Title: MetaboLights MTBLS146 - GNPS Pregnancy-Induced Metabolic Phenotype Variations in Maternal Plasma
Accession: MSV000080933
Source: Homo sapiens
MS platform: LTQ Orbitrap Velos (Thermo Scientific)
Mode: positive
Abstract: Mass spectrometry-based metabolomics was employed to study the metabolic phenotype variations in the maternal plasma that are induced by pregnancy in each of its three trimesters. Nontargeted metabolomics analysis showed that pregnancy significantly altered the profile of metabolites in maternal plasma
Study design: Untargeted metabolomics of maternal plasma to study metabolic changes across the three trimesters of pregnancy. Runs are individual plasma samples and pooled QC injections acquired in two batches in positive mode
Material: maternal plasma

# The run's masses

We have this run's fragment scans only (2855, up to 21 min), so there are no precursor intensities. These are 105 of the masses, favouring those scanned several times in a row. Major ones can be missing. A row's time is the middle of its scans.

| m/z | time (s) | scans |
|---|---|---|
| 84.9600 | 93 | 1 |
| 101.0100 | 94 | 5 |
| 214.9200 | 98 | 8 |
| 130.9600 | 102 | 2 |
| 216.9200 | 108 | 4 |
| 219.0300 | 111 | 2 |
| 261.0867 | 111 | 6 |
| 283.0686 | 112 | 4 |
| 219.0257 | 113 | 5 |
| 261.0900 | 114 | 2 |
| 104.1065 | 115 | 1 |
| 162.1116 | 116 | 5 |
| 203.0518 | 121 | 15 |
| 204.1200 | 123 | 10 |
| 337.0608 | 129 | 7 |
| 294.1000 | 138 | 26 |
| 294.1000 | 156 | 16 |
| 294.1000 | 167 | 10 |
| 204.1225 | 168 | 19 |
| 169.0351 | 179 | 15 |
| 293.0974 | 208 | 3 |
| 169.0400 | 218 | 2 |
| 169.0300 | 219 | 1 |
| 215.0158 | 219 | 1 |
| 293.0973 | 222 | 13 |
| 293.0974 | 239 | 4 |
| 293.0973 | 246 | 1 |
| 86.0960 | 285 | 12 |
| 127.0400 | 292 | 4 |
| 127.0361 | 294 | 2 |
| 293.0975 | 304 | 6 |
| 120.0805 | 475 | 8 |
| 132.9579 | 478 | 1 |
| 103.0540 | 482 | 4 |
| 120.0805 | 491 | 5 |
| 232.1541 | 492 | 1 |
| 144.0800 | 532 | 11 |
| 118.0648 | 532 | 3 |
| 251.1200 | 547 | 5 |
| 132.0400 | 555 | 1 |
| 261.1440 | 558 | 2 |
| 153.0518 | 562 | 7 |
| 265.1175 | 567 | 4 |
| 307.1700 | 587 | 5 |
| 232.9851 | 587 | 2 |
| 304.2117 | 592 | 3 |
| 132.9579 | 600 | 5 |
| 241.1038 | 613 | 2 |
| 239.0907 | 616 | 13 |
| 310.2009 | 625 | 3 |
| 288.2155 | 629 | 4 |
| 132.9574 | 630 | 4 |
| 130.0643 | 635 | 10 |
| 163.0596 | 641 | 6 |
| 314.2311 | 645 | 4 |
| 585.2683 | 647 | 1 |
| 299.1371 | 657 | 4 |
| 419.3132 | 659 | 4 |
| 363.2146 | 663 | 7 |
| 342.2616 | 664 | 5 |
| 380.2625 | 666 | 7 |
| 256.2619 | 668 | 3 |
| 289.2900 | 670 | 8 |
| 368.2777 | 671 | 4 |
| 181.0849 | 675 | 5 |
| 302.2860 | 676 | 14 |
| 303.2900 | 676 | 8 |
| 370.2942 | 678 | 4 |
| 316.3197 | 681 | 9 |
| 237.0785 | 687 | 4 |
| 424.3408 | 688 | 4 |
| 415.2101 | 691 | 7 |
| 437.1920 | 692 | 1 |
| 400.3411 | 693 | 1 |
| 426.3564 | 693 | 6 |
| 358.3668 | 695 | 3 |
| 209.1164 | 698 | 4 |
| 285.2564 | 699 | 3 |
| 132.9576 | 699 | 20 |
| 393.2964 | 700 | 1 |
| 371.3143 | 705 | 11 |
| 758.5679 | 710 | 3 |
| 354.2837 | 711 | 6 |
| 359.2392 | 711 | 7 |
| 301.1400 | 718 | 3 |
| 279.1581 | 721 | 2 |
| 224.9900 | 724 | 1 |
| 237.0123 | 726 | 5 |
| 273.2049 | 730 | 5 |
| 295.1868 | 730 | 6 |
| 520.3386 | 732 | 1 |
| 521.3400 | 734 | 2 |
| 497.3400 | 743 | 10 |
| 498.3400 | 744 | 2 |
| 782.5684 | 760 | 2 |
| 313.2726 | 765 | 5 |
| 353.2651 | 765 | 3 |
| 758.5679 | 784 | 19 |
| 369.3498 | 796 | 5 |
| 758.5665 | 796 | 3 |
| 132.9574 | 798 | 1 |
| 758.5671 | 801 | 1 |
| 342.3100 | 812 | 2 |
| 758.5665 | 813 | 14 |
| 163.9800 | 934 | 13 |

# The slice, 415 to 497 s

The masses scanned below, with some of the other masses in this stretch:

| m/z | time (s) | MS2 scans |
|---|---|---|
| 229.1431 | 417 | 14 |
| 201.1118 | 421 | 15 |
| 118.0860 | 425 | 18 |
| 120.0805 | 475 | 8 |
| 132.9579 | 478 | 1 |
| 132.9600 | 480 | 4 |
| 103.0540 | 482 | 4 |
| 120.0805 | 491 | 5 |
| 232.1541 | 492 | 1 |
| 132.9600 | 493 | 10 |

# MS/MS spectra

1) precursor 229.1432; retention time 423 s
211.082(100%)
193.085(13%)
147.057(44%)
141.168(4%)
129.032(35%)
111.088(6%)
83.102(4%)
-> Ion formula C12H21O4+; adduct and structure open. A better scan would help confirm this. Much of the strong signal is not assigned to this ion.

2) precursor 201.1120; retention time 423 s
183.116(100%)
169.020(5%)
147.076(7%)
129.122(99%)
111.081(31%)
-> Tentative composition C10H17O4+. A better scan would help confirm this. Much of the strong signal is not assigned to this ion.

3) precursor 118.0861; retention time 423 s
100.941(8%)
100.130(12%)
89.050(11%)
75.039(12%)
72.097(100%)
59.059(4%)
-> Tentative composition C5H12NO2+. Much of the strong signal is not assigned to this ion.

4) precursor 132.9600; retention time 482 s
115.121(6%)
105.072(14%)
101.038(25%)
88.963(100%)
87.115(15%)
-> Reads as inorganic or metal-containing ion. A better scan would help confirm this.

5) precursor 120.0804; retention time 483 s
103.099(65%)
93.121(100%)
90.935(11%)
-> Tentative composition C8H10N+. A better scan would help confirm this. Much of the strong signal is not assigned to this ion.

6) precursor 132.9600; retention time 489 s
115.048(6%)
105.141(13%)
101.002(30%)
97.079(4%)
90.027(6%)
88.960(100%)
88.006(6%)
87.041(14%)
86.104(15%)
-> Reads as inorganic or metal-containing ion. A better scan would help confirm this.

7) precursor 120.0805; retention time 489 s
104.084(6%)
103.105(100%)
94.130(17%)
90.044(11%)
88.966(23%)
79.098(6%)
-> Tentative composition C8H10N+. A better scan would help confirm this. Much of the strong signal is not assigned to this ion.

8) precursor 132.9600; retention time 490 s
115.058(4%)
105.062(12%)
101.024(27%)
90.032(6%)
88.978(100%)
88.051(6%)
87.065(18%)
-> Reads as inorganic or metal-containing ion. A better scan would help confirm this.

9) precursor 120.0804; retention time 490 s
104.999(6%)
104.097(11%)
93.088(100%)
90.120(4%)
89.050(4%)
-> Tentative composition C8H10N+. A better scan would help confirm this. Much of the strong signal is not assigned to this ion.

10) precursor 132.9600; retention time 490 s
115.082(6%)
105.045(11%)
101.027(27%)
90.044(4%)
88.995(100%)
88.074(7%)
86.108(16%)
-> Reads as inorganic or metal-containing ion. A better scan would help confirm this.

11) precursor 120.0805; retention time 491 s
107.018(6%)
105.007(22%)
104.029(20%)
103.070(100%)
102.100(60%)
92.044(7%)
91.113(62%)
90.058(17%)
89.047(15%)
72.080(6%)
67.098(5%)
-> Tentative composition C8H10N+. A better scan would help confirm this. Much of the strong signal is not assigned to this ion.

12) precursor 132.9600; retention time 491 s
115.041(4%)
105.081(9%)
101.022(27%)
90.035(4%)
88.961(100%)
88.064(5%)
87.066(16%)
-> Reads as inorganic or metal-containing ion. A better scan would help confirm this.

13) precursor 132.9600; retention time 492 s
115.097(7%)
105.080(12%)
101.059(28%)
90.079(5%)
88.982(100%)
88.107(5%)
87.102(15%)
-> Reads as inorganic or metal-containing ion. A better scan would help confirm this.

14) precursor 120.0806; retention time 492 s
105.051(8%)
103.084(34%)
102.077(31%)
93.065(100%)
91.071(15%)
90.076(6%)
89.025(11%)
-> Tentative composition C8H10N+. A better scan would help confirm this. Much of the strong signal is not assigned to this ion.

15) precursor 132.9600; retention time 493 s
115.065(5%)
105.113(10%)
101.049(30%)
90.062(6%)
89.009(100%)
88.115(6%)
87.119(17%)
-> Reads as inorganic or metal-containing ion. A better scan would help confirm this.

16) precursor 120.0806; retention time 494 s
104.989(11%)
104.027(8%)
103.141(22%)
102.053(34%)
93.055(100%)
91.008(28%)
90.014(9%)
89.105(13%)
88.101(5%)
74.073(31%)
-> Tentative composition C8H10N+. A better scan would help confirm this. Much of the strong signal is not assigned to this ion.

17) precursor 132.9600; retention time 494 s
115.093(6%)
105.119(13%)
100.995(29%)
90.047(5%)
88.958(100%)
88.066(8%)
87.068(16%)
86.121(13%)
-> Reads as inorganic or metal-containing ion. A better scan would help confirm this.

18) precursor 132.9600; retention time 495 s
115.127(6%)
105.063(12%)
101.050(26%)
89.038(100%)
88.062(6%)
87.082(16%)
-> Reads as inorganic or metal-containing ion. A better scan would help confirm this.

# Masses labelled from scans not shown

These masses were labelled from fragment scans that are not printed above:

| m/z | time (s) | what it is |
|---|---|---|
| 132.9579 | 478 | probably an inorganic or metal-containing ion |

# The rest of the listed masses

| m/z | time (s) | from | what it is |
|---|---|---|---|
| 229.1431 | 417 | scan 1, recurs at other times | probably C12H21O4+ (the spectrum may be mixed) (perhaps background, or a peak's tail) |
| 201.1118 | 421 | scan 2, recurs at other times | tentatively C10H17O4+ (the spectrum may be mixed) (perhaps background, or a peak's tail) |
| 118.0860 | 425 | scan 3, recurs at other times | tentatively C5H12NO2+ (the spectrum may be mixed) (perhaps background, or a peak's tail) |
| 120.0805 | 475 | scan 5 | tentatively C8H10N+ (the spectrum may be mixed) |
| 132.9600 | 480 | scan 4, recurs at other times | probably an inorganic or metal-containing ion (perhaps background, or a peak's tail) |
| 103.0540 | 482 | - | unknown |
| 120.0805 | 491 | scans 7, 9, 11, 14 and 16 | tentatively C8H10N+ (the spectrum may be mixed) |
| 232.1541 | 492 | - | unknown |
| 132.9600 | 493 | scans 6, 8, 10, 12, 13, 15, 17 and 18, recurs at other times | probably an inorganic or metal-containing ion (perhaps background, or a peak's tail) |